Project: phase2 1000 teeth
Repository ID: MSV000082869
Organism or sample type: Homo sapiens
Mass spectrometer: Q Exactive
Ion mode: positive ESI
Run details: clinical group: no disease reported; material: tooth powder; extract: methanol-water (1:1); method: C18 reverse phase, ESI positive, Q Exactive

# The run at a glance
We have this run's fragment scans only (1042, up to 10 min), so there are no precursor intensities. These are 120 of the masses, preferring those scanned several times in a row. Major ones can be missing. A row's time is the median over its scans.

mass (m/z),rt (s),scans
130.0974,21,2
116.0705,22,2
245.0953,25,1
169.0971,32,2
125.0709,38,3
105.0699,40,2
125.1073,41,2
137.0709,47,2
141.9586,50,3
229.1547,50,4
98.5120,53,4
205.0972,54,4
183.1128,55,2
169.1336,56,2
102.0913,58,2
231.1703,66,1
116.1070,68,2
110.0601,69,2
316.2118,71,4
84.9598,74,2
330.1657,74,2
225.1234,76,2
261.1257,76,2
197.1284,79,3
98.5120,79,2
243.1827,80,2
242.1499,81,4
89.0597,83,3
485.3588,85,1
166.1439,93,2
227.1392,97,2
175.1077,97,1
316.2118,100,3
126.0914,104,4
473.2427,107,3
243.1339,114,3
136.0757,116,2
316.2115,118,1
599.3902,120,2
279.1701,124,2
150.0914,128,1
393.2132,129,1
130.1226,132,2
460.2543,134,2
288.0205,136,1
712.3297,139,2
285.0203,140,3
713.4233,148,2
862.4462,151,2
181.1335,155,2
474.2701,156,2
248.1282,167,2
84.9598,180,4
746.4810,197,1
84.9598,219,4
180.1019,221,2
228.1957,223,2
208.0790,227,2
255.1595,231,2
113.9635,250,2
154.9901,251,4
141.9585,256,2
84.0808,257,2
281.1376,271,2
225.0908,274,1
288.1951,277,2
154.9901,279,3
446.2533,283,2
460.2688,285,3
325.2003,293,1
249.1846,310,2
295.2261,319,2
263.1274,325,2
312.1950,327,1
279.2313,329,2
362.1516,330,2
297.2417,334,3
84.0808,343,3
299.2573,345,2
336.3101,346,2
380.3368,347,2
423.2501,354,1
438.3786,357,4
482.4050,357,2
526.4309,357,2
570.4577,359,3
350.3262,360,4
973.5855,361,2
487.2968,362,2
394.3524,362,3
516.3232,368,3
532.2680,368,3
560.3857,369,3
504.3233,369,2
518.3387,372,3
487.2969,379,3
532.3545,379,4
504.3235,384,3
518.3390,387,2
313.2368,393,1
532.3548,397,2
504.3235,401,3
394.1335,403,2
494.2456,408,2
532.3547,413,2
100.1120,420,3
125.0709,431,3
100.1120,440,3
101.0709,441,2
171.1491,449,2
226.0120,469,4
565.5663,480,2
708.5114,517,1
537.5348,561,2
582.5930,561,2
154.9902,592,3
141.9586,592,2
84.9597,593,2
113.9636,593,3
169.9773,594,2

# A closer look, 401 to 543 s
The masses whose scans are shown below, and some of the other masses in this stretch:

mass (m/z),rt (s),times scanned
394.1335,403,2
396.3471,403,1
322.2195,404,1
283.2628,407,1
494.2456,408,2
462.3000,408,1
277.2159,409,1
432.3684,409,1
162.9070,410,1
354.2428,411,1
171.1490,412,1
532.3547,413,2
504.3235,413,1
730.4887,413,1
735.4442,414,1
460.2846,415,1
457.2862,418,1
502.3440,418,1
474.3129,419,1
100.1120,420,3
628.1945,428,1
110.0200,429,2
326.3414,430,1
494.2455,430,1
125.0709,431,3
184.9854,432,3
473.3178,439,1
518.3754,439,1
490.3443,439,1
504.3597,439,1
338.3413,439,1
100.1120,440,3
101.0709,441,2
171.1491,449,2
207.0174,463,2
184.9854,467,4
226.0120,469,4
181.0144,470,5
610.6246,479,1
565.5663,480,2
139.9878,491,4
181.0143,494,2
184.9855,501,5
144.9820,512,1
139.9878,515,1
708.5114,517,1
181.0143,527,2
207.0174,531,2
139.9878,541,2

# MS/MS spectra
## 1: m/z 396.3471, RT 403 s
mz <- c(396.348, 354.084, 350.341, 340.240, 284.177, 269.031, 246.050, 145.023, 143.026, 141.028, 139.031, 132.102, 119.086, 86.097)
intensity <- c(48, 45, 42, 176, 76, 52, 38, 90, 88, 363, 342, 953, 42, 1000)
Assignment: Probably FA 18:1 amide of leucine, C24H45NO3, as [M+H]+. (p = 0.77).
Peak formulas, by exact mass: 86.097 C5H12N+; 119.086 C9H11+; 132.102 C6H14NO2+; 350.341 C23H44NO+ (loss of CH2O2); 396.348 C24H46NO3+ (precursor)

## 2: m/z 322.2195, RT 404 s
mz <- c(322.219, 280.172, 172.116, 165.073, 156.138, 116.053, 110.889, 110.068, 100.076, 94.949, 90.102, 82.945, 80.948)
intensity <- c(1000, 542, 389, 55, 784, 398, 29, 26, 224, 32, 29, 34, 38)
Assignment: Ion formula probably C19H32NOS+. (p = 0.84).
Peak formulas, by exact mass: 100.076 C5H10NO+; 116.053 C5H10NS+; 156.138 C9H18NO+ (loss of C10H14S); 165.073 C10H13S+ (loss of C9H19NO); 172.116 C9H18NS+ (loss of C10H14O); 280.172 C16H26NOS+ (loss of C3H6); 322.219 C19H32NOS+ (precursor)

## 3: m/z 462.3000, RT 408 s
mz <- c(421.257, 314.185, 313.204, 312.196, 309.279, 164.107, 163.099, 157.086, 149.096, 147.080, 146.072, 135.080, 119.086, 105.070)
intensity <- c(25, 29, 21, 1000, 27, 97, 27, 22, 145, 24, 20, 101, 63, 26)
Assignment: Ion formula probably C30H40NO3+. (p = 0.51).
Peak formulas, by exact mass: 119.086 C9H11+; 135.080 C9H11O+; 149.096 C10H13O+; 164.107 C10H14NO+; 312.196 C20H26NO2+ (loss of C10H14O)

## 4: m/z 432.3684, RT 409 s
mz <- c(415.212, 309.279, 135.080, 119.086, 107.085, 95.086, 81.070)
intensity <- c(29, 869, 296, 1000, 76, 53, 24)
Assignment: Ion C24H50NO5+, likely [M+NH4]+ of C24H46O5; structure open. (p = 0.90).
Structure candidates for C24H46O5 [M+NH4]+, most likely first: 2-[2-(2-hydroxyethoxy)ethoxy]ethyl (Z)-octadec-9-enoate, CCCCCCCCC=CCCCCCCCC(=O)OCCOCCOCCO 50%; none of these 50%
Peak formulas, by exact mass: 95.086 C7H11+; 107.085 C8H11+; 119.086 C9H11+; 135.080 C9H11O+

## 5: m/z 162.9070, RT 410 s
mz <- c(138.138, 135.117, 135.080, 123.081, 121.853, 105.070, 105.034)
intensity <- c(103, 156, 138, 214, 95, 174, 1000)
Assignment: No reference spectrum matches. Formula: undetermined.

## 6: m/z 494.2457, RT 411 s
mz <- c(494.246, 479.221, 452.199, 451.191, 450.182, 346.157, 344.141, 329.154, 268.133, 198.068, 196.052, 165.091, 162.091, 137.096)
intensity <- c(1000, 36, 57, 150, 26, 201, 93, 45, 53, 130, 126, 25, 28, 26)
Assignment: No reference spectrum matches. Ranked ion formulas (unconfirmed): C29H37NO4P+ 0.19. Mass differences fit C3H6 to 452.199.

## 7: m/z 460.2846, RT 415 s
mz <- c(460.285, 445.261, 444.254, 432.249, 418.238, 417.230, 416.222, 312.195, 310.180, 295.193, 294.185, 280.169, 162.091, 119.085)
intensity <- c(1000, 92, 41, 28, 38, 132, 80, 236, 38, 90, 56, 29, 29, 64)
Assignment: Ion formula probably C30H38NO3+. A better scan would help confirm this. (p = 0.70).
Peak formulas, by exact mass: 119.085 C9H11+; 162.091 C10H12NO+; 280.169 C19H22NO+ (loss of C11H16O2); 294.185 C20H24NO+ (loss of C10H14O2); 295.193 C20H25NO+•; 310.180 C20H24NO2+ (loss of C10H14O); 312.195 C20H26NO2+ (loss of C10H12O); 416.222 C27H30NO3+ (loss of C3H8); 417.230 C27H31NO3+•; 418.238 C27H32NO3+ (loss of C3H6); 444.254 C29H34NO3+ (loss of CH4); 445.261 C29H35NO3+•; 460.285 C30H38NO3+ (precursor)

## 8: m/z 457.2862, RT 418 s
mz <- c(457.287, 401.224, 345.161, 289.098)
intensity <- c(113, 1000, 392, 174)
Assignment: Ion C28H42O3P+, likely [M+H]+ of C28H41O3P; structure open. (p = 0.71).
Structure candidates for C28H41O3P [M+H]+, most likely first: CC(C)(C)c1cc(C(C)(C)C)c2op(O)oc3c(C(C)(C)C)cc(C(C)(C)C)cc3c2c1 27%; none of these 73%
Peak formulas, by exact mass: 289.098 C16H18O3P+ (loss of C12H24); 345.161 C20H26O3P+ (loss of C8H16); 401.224 C24H34O3P+ (loss of C4H8); 457.287 C28H42O3P+ (precursor)

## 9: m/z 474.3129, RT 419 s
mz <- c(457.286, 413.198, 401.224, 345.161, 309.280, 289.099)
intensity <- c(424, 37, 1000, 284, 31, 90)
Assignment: Elutes with scan 8, and the two masses fit one molecule, C28H41O3P, as [M+H]+ there and [M+NH4]+ here. So this ion is probably C28H45NO3P+.
Peak formulas, by exact mass: 289.099 C16H18O3P+ (loss of C12H27N); 345.161 C20H26O3P+ (loss of C8H19N); 401.224 C24H34O3P+ (loss of C4H11N); 457.286 C28H42O3P+ (loss of NH3)

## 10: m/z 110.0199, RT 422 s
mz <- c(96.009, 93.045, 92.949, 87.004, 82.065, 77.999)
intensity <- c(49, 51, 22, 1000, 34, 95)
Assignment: Likely inorganic or metal-containing ion. A better scan would help confirm this. (p = 0.90)

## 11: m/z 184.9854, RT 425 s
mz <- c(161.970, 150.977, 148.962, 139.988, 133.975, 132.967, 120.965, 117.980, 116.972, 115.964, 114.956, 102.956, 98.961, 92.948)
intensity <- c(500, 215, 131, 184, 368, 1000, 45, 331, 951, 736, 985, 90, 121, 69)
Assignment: Likely inorganic or metal-containing ion. (p = 0.80)

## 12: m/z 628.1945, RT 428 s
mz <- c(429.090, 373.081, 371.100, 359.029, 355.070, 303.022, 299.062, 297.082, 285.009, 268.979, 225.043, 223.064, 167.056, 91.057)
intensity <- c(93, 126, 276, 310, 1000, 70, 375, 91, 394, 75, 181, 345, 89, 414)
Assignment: Likely siloxane background ion. (p = 0.95)

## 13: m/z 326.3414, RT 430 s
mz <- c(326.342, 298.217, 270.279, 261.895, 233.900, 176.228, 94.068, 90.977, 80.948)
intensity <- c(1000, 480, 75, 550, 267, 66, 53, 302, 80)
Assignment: Composition C21H44NO+; not identified further. A better scan would help confirm this.

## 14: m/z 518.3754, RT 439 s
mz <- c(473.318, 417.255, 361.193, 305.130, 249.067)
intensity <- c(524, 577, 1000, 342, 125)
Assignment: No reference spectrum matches. Ranked ion formulas (unconfirmed): C31H53NO3P+ 0.20. Mass differences fit C2H7N to 473.318.

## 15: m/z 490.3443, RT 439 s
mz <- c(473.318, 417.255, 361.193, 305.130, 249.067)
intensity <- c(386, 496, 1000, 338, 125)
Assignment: Ion formula probably C29H49NO3P+. (p = 0.78).
Peak formulas, by exact mass: 249.067 C13H14O3P+; 305.130 C17H22O3P+ (loss of C12H27N); 361.193 C21H30O3P+ (loss of C8H19N); 417.255 C25H38O3P+ (loss of C4H11N); 473.318 C29H46O3P+ (loss of NH3)

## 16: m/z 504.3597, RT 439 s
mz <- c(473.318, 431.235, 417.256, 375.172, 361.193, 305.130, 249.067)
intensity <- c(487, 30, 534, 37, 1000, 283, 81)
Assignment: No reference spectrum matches. Ranked ion formulas (unconfirmed): C30H51NO3P+ 0.15. Mass differences fit CH5N to 473.318.

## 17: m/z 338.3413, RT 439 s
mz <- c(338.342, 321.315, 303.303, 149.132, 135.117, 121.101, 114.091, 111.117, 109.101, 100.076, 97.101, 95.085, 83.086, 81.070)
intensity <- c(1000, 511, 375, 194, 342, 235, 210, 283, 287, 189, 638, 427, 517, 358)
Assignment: Ion C22H44NO+, likely [M+H]+ of C22H43NO; structure open. (p = 0.98).
Peak formulas, by exact mass: 81.070 C6H9+; 83.086 C6H11+; 95.085 C7H11+; 97.101 C7H13+; 100.076 C5H10NO+; 109.101 C8H13+; 111.117 C8H15+; 114.091 C6H12NO+; 121.101 C9H13+; 135.117 C10H15+; 149.132 C11H17+; 303.303 C22H39+ (loss of H2O + NH3); 321.315 C22H41O+ (loss of NH3); 338.342 C22H44NO+ (precursor)

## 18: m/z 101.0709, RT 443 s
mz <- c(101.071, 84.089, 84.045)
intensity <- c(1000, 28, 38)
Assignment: Ion C4H9N2O+, likely [M+H]+ of C4H8N2O; structure open. (p = 0.74).
Peak formulas, by exact mass: 84.045 C4H6NO+ (loss of NH3); 101.071 C4H9N2O+ (precursor)

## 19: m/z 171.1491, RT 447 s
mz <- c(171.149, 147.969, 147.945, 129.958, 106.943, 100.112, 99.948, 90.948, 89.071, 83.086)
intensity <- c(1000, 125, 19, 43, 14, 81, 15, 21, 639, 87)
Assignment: Ion C9H19N2O+, likely [M+H]+ of C9H18N2O; structure open. A better scan would help confirm this. (p = 0.89).
Peak formulas, by exact mass: 83.086 C6H11+ (loss of C3H8N2O); 89.071 C3H9N2O+ (loss of C6H10); 100.112 C6H14N+ (loss of C3H5NO); 171.149 C9H19N2O+ (precursor)

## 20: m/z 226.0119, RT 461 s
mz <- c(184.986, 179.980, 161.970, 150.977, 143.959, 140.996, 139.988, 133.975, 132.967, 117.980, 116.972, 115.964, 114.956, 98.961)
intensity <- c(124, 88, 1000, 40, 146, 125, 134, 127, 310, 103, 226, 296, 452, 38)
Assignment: Likely inorganic or metal-containing ion. (p = 0.80)

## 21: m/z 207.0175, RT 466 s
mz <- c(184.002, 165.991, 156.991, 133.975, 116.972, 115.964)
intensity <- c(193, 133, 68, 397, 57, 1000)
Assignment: Likely inorganic or metal-containing ion. A better scan would help confirm this. (p = 0.78)

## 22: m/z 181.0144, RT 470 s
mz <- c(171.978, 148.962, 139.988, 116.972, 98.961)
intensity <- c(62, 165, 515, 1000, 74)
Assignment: Likely inorganic or metal-containing ion. (p = 0.80)

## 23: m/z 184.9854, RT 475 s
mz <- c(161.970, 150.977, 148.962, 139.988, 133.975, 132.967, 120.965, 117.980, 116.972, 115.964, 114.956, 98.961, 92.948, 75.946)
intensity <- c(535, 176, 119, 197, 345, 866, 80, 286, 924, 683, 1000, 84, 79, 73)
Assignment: Likely inorganic or metal-containing ion. (p = 0.80)

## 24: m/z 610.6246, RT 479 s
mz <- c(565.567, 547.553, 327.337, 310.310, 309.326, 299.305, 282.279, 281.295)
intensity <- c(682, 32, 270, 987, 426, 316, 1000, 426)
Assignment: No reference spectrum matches. Ranked ion formulas (unconfirmed): C38H80N3O2+ 0.78. Top candidate: [M+H]+ of C38H79N3O2. Under C38H80N3O2+: fragment formulas: 565.567 C36H73N2O2+, 327.337 C20H43N2O+, 310.310 C20H40NO+, 309.326 C20H41N2+, 299.305 C18H39N2O+, 282.279 C18H36NO+, 281.295 C18H37N2+. Mass differences fit C2H7N to 565.567.

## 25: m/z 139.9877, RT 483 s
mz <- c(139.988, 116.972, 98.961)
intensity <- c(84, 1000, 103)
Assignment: Likely inorganic or metal-containing ion. (p = 0.80)

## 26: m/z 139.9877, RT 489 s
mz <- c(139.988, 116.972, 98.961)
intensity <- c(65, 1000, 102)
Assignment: Likely inorganic or metal-containing ion. (p = 0.80)

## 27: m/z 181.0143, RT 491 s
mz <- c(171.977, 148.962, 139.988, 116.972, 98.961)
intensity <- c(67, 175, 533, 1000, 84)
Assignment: Likely inorganic or metal-containing ion. (p = 0.80)

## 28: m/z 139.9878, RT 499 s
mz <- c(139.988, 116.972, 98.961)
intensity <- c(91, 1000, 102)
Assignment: Likely inorganic or metal-containing ion. (p = 0.80)

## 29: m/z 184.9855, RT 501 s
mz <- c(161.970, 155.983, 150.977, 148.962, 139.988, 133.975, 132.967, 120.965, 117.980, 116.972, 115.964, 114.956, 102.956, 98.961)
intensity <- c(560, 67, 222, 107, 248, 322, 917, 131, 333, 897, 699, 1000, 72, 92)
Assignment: Likely inorganic or metal-containing ion. (p = 0.80)

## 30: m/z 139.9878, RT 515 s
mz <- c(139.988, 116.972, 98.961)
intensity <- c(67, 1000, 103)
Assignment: Likely inorganic or metal-containing ion. (p = 0.80)

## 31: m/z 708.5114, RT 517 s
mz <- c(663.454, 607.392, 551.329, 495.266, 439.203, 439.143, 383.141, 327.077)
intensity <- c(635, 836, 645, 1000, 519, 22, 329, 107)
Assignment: Ion formula probably C45H71ClNO3+. A better scan would help confirm this. (p = 0.65).
Peak formulas, by exact mass: 327.077 C19H16ClO3+; 439.203 C27H32ClO3+; 495.266 C31H40ClO3+; 551.329 C35H48ClO3+ (loss of C10H23N); 607.392 C39H56ClO3+ (loss of C6H15N); 663.454 C43H64ClO3+ (loss of C2H7N)

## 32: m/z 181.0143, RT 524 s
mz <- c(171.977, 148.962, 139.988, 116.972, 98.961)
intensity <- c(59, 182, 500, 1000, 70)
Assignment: Likely inorganic or metal-containing ion. (p = 0.80)

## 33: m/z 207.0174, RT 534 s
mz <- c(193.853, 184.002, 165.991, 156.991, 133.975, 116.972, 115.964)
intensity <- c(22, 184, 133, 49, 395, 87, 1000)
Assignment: Likely inorganic or metal-containing ion. A better scan would help confirm this. (p = 0.78)

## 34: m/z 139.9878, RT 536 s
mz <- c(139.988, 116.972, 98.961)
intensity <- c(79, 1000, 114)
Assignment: Likely inorganic or metal-containing ion. (p = 0.80)

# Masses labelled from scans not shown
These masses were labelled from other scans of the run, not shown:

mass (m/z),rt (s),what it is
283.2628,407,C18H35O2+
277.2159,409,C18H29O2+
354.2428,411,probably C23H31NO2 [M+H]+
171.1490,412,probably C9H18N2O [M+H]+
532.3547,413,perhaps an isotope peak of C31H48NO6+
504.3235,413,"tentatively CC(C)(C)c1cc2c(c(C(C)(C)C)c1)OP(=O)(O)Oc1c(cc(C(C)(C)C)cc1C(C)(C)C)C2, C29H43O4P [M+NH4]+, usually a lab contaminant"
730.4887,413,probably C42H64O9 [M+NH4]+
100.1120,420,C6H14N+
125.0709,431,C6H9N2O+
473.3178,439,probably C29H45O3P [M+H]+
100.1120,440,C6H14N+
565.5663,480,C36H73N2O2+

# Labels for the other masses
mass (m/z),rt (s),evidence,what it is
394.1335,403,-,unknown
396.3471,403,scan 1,"likely FA 18:1 amide of leucine, C24H45NO3 [M+H]+"
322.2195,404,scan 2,tentatively C19H32NOS+
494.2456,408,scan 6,unknown
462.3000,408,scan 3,tentatively C30H40NO3+
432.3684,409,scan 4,probably C24H46O5 [M+NH4]+
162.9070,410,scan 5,unknown
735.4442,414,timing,probably [M+Na]+ of the molecule that gives 730.4887 (C42H64O9)
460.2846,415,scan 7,tentatively C30H38NO3+
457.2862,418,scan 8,probably C28H41O3P [M+H]+
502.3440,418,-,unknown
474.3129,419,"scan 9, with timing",probably [M+NH4]+ of the molecule that gives 457.2862 (C28H41O3P)
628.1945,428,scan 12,probably a siloxane background ion
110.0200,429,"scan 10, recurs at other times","probably an inorganic or metal-containing ion (perhaps background, or a peak's tail)"
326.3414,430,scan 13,probably C21H44NO+
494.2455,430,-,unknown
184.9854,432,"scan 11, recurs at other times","probably an inorganic or metal-containing ion (perhaps background, or a peak's tail)"
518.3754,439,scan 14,unknown
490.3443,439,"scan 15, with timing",probably [M+NH4]+ of the molecule that gives 473.3178 (C29H45O3P)
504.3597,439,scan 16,unknown
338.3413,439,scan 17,probably C22H43NO [M+H]+
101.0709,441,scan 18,probably C4H8N2O [M+H]+
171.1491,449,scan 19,probably C9H18N2O [M+H]+
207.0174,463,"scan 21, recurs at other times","probably an inorganic or metal-containing ion (perhaps background, or a peak's tail)"
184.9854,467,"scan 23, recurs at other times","probably an inorganic or metal-containing ion (perhaps background, or a peak's tail)"
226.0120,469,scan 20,probably an inorganic or metal-containing ion
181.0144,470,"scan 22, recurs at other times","probably an inorganic or metal-containing ion (perhaps background, or a peak's tail)"
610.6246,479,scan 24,unknown
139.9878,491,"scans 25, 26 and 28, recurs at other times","probably an inorganic or metal-containing ion (perhaps background, or a peak's tail)"
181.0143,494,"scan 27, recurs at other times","probably an inorganic or metal-containing ion (perhaps background, or a peak's tail)"
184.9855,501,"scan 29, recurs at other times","probably an inorganic or metal-containing ion (perhaps background, or a peak's tail)"
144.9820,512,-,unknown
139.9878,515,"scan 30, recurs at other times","probably an inorganic or metal-containing ion (perhaps background, or a peak's tail)"
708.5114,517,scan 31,tentatively C45H71ClNO3+
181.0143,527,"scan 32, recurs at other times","probably an inorganic or metal-containing ion (perhaps background, or a peak's tail)"
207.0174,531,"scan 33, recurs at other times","probably an inorganic or metal-containing ion (perhaps background, or a peak's tail)"
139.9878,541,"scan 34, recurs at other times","probably an inorganic or metal-containing ion (perhaps background, or a peak's tail)"

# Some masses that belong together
- At 413 s, 2 masses probably come from one molecule, C42H64O9: 730.4887 [M+NH4]+ and 735.4442 [M+Na]+.
- At 418 s, 2 masses probably come from one molecule, C28H41O3P: 457.2862 [M+H]+ and 474.3129 [M+NH4]+.
- At 439 s, 2 masses probably come from one molecule, C29H45O3P: 473.3178 [M+H]+ and 490.3443 [M+NH4]+.